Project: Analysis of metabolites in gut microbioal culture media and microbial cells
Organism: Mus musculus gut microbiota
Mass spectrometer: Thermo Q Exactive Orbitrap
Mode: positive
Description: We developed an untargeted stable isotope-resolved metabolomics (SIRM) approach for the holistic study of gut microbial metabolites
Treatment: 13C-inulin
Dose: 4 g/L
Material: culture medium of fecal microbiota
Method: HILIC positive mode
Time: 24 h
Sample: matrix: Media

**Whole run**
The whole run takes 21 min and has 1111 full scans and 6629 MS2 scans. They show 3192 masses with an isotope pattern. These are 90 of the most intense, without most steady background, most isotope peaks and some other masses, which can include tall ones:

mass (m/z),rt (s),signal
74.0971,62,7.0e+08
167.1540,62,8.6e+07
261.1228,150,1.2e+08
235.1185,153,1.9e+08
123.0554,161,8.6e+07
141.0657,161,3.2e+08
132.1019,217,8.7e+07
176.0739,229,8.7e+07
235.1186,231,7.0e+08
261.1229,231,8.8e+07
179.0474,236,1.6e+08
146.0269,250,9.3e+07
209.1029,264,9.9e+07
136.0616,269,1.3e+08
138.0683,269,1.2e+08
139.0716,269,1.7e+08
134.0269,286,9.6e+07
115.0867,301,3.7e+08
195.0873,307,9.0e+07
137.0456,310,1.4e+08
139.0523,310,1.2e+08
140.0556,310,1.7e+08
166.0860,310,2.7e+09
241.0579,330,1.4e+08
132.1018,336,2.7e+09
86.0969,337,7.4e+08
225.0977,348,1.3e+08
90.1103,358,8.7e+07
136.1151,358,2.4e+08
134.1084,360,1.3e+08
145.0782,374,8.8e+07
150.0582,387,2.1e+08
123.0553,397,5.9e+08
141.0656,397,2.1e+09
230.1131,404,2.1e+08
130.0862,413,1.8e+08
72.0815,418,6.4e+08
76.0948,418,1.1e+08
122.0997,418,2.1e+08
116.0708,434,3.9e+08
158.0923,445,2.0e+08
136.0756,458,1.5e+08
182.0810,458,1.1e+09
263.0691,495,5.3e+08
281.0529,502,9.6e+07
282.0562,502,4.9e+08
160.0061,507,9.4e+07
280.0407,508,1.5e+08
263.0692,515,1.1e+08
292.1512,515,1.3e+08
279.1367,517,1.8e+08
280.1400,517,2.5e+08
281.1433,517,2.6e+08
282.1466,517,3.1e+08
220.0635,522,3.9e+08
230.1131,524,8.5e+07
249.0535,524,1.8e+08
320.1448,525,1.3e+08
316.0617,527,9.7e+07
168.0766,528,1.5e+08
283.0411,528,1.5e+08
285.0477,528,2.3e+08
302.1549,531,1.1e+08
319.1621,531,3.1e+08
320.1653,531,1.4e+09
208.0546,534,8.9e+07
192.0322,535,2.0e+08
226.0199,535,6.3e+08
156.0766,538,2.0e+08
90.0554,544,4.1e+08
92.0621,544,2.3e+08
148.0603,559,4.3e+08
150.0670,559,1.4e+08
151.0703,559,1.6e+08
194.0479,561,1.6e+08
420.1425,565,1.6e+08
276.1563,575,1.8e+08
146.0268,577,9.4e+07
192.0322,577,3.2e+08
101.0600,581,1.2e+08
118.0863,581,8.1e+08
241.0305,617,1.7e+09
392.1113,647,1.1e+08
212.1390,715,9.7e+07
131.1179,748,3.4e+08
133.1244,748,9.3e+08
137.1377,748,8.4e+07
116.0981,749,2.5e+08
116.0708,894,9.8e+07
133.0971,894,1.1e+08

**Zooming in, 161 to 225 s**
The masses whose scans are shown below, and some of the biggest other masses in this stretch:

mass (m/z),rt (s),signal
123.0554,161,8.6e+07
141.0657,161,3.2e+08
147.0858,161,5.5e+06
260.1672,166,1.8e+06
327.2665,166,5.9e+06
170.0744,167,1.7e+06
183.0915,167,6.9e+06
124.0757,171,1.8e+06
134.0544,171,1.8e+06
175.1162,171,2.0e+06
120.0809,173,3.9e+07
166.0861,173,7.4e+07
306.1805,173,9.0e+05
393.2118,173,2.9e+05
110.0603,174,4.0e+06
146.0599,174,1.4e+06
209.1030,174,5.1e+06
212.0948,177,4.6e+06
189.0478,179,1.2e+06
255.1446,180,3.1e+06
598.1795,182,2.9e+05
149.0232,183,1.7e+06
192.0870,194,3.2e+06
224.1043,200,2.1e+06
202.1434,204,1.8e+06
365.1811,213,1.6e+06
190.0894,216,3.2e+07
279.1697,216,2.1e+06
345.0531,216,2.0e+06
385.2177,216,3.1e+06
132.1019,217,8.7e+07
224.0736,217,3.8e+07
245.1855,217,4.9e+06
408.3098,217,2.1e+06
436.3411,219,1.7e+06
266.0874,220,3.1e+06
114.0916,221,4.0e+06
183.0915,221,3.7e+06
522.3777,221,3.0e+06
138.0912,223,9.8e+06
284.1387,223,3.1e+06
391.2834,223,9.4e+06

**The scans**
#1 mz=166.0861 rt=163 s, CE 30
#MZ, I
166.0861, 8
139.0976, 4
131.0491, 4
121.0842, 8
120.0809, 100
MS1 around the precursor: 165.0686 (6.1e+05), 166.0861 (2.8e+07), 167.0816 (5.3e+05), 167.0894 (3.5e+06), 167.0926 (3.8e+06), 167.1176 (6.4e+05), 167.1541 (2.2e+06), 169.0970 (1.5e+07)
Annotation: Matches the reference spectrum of Phenylalanine. Formula C9H11NO2, ion [M+H]+, structure NC(Cc1ccccc1)C(=O)O. No standard was run, so an isomer is possible. Compound class: Carboxylic acids and derivatives.
Peaks:
  m/z 166.0861 C9H12NO2+ precursor
  m/z 131.0491 C9H7O+ loss of H2O + NH3
  m/z 120.0809 C8H10N+ loss of CH2O2

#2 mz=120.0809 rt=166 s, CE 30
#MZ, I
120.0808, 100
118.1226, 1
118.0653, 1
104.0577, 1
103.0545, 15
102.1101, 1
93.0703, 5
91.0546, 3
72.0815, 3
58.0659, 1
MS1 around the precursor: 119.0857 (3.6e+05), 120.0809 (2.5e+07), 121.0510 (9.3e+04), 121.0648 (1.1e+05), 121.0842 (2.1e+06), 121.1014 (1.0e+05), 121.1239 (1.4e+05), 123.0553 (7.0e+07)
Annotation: Comes out with scan 1, which has this ion among its fragments, so it may be a piece formed before the scan. Without that clue: Ion formula C8H10N+; adduct and structure open. Possibly formed in the source. (p = 1.00).
Peaks:
  m/z 120.0808 C8H10N+ precursor
  m/z 103.0545 C8H7+ loss of NH3
  m/z 93.0703 C7H9+ loss of HCN
  m/z 91.0546 C7H7+ loss of CH3N

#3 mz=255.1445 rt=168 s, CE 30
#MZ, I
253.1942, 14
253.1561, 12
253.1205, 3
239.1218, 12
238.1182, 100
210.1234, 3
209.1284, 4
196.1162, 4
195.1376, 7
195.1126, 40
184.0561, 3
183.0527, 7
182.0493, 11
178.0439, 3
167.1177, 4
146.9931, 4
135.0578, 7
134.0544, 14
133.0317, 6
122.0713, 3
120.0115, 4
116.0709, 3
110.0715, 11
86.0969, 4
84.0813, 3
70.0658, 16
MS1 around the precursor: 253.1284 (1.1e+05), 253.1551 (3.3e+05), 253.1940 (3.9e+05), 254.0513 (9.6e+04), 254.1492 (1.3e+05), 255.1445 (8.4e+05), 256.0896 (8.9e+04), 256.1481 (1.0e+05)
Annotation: Likely formula C11H18N4O3 ([M+H]+, ion C11H19N4O3+). A better scan would help confirm this. (p = 0.76).
Peaks:
  m/z 238.1182 C11H16N3O3+ loss of NH3
  m/z 195.1126 C10H15N2O2+ loss of CH4N2O
  m/z 110.0715 C5H8N3+
  m/z 86.0969 C5H12N+
  m/z 70.0658 C4H8N+
Ranked candidates for C11H18N4O3 [M+H]+:
  NC(=O)NCCCC1NC(=O)C2CCCN2C1=O (in silico), p=0.18
  not listed, p=0.82

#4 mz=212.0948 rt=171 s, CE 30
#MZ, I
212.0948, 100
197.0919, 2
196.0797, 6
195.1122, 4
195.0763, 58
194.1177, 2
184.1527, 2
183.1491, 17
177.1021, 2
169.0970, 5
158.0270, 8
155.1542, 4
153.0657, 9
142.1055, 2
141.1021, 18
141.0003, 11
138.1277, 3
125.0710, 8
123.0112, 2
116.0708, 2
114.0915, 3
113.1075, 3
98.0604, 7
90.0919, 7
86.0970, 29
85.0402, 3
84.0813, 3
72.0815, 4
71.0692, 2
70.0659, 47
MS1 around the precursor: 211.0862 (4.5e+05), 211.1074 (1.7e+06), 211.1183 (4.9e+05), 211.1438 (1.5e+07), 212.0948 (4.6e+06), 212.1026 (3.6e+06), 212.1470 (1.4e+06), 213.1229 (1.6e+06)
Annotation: Best ion formula, uncertain: C7H18NO4S+. The call may need more than this one scan. The spectrum may be mixed.

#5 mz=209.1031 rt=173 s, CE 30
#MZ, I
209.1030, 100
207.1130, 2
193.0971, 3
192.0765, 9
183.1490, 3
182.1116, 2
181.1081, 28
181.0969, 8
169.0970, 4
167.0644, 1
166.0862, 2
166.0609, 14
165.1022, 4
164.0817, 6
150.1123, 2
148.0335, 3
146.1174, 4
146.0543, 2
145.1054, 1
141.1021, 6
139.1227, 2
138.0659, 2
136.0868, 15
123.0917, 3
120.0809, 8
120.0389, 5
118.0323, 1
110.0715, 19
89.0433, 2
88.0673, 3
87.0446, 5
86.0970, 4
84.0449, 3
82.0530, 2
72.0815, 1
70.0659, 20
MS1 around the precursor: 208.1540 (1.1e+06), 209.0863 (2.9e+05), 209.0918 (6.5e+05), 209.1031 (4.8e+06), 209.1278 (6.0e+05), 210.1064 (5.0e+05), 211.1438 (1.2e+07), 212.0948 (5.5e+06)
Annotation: Likely formula C9H12N4O2 ([M+H]+, ion C9H13N4O2+). (p = 0.83).
Peaks:
  m/z 209.1030 C9H13N4O2+ precursor
  m/z 192.0765 C9H10N3O2+ loss of NH3
  m/z 181.1081 C8H13N4O+ loss of CO
  m/z 169.0970 C8H13N2O2+ loss of CN2
  m/z 166.0609 C7H8N3O2+ loss of C2H5N
  m/z 164.0817 C8H10N3O+ loss of CH3NO
  m/z 141.1021 C7H13N2O+ loss of C2N2O
  m/z 138.0659 C6H8N3O+ loss of C3H5NO
  m/z 136.0868 C7H10N3+ loss of C2H3NO2
  m/z 123.0917 C7H11N2+ loss of C2H2N2O2
  m/z 120.0809 C8H10N+ loss of CH3N3O2
  m/z 110.0715 C5H8N3+ loss of C4H5NO2
  m/z 87.0446 C4H7O2+
  m/z 84.0449 C4H6NO+
  m/z 72.0815 C4H10N+
  m/z 70.0659 C4H8N+

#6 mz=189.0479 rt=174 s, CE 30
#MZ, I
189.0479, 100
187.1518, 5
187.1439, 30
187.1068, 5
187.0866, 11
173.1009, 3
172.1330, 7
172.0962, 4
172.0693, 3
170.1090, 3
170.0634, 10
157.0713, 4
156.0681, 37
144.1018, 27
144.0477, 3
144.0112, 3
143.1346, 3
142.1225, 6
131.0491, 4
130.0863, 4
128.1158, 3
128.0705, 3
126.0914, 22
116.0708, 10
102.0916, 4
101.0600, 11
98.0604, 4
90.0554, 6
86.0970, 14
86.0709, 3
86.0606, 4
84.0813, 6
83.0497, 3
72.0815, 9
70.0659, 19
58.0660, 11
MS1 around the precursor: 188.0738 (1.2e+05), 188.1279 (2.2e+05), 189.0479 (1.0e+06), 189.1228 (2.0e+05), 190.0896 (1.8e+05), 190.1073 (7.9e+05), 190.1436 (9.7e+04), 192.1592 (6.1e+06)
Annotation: Low-mass fragments fit 90.0554 C3H8NO2+.

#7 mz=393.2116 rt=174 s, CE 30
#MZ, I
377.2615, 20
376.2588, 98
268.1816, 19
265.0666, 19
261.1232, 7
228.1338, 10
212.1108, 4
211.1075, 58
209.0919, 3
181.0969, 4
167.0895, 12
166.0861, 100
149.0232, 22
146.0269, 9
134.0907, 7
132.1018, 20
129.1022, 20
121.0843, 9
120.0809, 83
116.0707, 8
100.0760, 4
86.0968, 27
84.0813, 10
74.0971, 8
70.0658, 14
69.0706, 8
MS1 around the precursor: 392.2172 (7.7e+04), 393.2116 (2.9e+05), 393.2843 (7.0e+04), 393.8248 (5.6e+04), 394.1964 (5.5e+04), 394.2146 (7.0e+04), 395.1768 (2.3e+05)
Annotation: Low-mass fragments fit 132.1018 C6H14NO2+, 129.1022 C6H13N2O+, 120.0809 C8H10N+, 116.0707 C5H10NO2+, 86.0968 C5H12N+, 84.0813 C5H10N+, 74.0971 C4H12N+, 70.0658 C4H8N+, 69.0706 C5H9+.

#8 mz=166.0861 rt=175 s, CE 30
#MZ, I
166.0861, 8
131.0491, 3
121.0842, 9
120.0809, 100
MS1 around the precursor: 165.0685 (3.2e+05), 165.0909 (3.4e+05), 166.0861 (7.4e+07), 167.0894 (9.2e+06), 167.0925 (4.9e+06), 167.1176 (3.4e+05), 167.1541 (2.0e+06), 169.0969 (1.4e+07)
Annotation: C9H11NO2, seen as [M+H]+. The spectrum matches Phenylalanine, NC(Cc1ccccc1)C(=O)O (MSI level 2). Stereochemistry is not determined.
Peaks:
  m/z 166.0861 C9H12NO2+ precursor
  m/z 131.0491 C9H7O+ loss of H2O + NH3
  m/z 120.0809 C8H10N+ loss of CH2O2

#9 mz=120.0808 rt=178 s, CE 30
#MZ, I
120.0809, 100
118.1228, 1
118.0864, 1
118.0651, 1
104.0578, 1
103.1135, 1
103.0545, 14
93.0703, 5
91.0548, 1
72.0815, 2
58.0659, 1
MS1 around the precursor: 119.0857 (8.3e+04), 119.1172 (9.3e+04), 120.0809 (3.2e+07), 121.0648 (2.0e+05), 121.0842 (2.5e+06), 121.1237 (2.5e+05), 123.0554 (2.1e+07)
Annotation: This mass peaks at the same time as that of scan 1, whose fragments include this mass, so it may be a piece formed before the scan. Going by this scan only: Ion formula C8H10N+; adduct and structure open. Possibly formed in the source. (p = 1.00).
Peaks:
  m/z 120.0809 C8H10N+ precursor
  m/z 103.0545 C8H7+ loss of NH3
  m/z 93.0703 C7H9+ loss of HCN
  m/z 91.0548 C7H7+ loss of CH3N

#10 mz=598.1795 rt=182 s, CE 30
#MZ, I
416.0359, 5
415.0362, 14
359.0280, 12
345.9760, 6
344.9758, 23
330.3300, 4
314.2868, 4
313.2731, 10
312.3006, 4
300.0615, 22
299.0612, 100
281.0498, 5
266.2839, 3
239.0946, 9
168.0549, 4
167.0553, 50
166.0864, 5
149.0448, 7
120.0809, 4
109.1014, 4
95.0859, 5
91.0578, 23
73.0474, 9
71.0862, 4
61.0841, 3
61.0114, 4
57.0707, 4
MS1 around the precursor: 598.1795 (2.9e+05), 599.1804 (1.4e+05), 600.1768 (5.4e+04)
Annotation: Likely siloxane background ion. (p = 0.95)

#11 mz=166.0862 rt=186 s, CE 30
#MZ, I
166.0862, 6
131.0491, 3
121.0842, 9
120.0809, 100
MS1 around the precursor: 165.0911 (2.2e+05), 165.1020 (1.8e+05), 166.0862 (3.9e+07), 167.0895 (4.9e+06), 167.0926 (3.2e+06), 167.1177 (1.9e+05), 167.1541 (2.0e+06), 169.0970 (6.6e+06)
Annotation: C9H11NO2, seen as [M+H]+. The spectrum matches Phenylalanine, NC(Cc1ccccc1)C(=O)O (MSI level 2). Stereochemistry is not determined. Class: Carboxylic acids and derivatives.
Peaks:
  m/z 166.0862 C9H12NO2+ precursor
  m/z 131.0491 C9H7O+ loss of H2O + NH3
  m/z 120.0809 C8H10N+ loss of CH2O2

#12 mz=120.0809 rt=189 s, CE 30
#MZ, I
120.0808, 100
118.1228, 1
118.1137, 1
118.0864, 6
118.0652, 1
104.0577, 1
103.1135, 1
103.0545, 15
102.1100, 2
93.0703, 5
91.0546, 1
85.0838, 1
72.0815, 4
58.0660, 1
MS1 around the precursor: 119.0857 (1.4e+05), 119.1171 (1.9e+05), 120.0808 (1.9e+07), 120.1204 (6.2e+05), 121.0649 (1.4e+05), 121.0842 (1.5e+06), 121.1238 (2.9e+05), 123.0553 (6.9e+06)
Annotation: This mass peaks at the same time as that of scan 1, whose fragments include this mass, so it may be a piece broken off in the ion source. Without that clue: Ion formula C8H10N+; adduct and structure open. Possibly formed in the source. (p = 0.96).
Peaks:
  m/z 120.0808 C8H10N+ precursor
  m/z 103.0545 C8H7+ loss of NH3
  m/z 93.0703 C7H9+ loss of HCN
  m/z 91.0546 C7H7+ loss of CH3N

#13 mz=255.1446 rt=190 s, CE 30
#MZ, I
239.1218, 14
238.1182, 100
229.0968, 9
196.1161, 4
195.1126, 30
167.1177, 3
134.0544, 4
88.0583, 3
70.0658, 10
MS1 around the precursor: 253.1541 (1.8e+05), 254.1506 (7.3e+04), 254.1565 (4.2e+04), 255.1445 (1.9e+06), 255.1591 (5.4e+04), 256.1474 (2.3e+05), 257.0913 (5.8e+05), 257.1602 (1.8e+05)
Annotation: Likely formula C11H18N4O3 ([M+H]+, ion C11H19N4O3+). (p = 0.75).
Peaks:
  m/z 238.1182 C11H16N3O3+ loss of NH3
  m/z 195.1126 C10H15N2O2+ loss of CH4N2O
  m/z 70.0658 C4H8N+
Ranked candidates for C11H18N4O3 [M+H]+:
  NC(=O)NCCCC1NC(=O)C2CCCN2C1=O (in silico), p=0.22
  not listed, p=0.78

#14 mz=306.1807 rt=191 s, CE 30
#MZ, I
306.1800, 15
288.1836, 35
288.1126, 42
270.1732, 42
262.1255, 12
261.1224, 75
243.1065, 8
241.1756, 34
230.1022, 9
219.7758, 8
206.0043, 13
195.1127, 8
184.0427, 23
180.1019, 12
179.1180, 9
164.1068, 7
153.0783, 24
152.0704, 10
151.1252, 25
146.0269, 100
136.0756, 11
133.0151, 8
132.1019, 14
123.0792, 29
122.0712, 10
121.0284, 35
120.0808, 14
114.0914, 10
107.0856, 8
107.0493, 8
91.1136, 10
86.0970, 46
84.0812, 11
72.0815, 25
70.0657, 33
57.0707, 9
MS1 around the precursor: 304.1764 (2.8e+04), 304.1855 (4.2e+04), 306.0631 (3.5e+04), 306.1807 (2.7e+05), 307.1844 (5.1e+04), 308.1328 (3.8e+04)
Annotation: Mass differences fit C2H7N to 261.1224. Low-mass fragments fit 164.1068 C10H14NO+, 152.0704 C8H10NO2+, 136.0756 C8H10NO+, 132.1019 C6H14NO2+, 122.0712 C6H8N3+, 120.0808 C8H10N+, 114.0914 C6H12NO+, 107.0856 C8H11+, 107.0493 C7H7O+, 86.0970 C5H12N+, 84.0812 C5H10N+, 72.0815 C4H10N+, 70.0657 C4H8N+.

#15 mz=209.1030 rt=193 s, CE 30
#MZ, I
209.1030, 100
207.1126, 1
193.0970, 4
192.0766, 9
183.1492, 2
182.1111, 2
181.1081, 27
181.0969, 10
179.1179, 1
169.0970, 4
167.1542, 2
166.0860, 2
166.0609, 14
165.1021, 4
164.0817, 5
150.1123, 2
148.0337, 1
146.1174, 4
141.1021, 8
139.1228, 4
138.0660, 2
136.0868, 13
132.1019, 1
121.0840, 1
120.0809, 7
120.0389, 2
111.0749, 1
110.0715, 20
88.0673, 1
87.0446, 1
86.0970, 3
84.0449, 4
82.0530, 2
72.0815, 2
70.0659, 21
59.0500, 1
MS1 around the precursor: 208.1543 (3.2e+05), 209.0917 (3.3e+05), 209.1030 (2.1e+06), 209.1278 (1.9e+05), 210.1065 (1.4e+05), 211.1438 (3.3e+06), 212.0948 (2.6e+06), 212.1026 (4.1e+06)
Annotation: Likely formula C9H12N4O2 ([M+H]+, ion C9H13N4O2+). (p = 0.83).
Peaks:
  m/z 209.1030 C9H13N4O2+ precursor
  m/z 192.0766 C9H10N3O2+ loss of NH3
  m/z 181.1081 C8H13N4O+ loss of CO
  m/z 169.0970 C8H13N2O2+ loss of CN2
  m/z 166.0609 C7H8N3O2+ loss of C2H5N
  m/z 164.0817 C8H10N3O+ loss of CH3NO
  m/z 141.1021 C7H13N2O+ loss of C2N2O
  m/z 138.0660 C6H8N3O+ loss of C3H5NO
  m/z 136.0868 C7H10N3+ loss of C2H3NO2
  m/z 120.0809 C8H10N+ loss of CH3N3O2
  m/z 110.0715 C5H8N3+ loss of C4H5NO2
  m/z 87.0446 C4H7O2+
  m/z 84.0449 C4H6NO+
  m/z 72.0815 C4H10N+
  m/z 70.0659 C4H8N+
  m/z 59.0500 C3H7O+

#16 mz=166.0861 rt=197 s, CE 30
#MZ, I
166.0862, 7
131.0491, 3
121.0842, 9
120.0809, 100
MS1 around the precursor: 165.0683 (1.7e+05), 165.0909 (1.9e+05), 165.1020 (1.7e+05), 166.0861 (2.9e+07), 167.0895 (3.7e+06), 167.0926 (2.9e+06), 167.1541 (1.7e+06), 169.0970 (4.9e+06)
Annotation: [M+H]+ of Phenylalanine (C9H11NO2); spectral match. NC(Cc1ccccc1)C(=O)O. Belongs to Organic acids and derivatives / Carboxylic acids and derivatives.
Peaks:
  m/z 166.0862 C9H12NO2+ precursor
  m/z 131.0491 C9H7O+ loss of H2O + NH3
  m/z 120.0809 C8H10N+ loss of CH2O2

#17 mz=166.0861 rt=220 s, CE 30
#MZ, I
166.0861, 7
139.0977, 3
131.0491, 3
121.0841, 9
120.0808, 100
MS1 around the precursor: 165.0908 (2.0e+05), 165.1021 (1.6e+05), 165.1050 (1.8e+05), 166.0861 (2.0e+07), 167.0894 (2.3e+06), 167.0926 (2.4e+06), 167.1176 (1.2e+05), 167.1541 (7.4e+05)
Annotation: Phenylalanine, C9H11NO2, [M+H]+, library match (level 2). SMILES NC(Cc1ccccc1)C(=O)O Isomers are not excluded.
Peaks:
  m/z 166.0861 C9H12NO2+ precursor
  m/z 131.0491 C9H7O+ loss of H2O + NH3
  m/z 120.0808 C8H10N+ loss of CH2O2

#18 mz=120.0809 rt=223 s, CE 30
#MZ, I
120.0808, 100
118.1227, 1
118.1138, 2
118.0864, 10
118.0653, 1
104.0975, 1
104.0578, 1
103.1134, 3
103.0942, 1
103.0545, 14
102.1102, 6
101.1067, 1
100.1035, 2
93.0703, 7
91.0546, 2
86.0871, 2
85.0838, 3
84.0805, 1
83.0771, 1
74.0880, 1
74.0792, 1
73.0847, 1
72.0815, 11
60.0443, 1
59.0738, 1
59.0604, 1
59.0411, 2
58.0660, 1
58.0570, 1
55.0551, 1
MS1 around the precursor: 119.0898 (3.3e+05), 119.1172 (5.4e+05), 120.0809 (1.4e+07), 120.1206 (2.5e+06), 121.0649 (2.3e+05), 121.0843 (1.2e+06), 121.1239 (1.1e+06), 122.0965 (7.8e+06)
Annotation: This mass peaks at the same time as that of scan 1, whose fragments include this mass, so it may be a piece formed before the scan. From this scan alone: Ion formula C8H10N+; adduct and structure open. Possibly formed in the source.

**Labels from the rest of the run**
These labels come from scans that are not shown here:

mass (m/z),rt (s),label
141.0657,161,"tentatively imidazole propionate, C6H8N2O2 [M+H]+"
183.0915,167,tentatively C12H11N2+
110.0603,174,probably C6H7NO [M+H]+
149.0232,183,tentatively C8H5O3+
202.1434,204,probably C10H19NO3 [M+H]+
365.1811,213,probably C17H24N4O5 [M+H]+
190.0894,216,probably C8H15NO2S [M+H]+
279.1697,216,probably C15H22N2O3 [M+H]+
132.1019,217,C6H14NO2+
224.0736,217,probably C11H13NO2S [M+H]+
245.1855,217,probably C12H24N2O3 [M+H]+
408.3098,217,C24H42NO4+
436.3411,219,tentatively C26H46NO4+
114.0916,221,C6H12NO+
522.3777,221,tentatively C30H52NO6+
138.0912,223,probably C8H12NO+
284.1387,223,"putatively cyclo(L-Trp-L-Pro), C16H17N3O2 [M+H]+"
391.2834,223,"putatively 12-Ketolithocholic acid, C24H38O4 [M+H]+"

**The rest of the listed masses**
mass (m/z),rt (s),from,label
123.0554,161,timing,probably [M+H-H2O]+ of the molecule that gives 141.0657 (tentatively imidazole propionate)
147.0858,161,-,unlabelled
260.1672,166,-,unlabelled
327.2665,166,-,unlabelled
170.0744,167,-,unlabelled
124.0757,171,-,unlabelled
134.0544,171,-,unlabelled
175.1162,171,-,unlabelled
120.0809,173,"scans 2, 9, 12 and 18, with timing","C8H10N+, probably an in-source fragment of the molecule that gives 166.0861 (putatively Phenylalanine)"
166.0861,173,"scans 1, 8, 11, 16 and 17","putatively Phenylalanine, C9H11NO2 [M+H]+"
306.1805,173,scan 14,unlabelled
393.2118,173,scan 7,unlabelled
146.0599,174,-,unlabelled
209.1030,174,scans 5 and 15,probably C9H12N4O2 [M+H]+
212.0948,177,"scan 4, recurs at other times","tentatively C7H18NO4S+ (the spectrum may be mixed) (perhaps background, or a peak's tail)"
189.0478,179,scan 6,unlabelled
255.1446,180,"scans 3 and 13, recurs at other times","probably C11H18N4O3 [M+H]+ (perhaps background, or a peak's tail)"
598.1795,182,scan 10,probably a siloxane background ion
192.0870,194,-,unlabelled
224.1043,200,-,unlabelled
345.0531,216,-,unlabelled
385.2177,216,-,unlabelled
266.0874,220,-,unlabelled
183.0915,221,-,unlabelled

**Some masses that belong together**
- At 161 s, 2 masses probably come from one molecule, tentatively imidazole propionate (C6H8N2O2): 141.0657 [M+H]+ and 123.0554 [M+H-H2O]+.
- At 173 s, 2 masses probably come from one molecule, putatively Phenylalanine (C9H11NO2): 166.0861 [M+H]+ and 120.0809 fragment.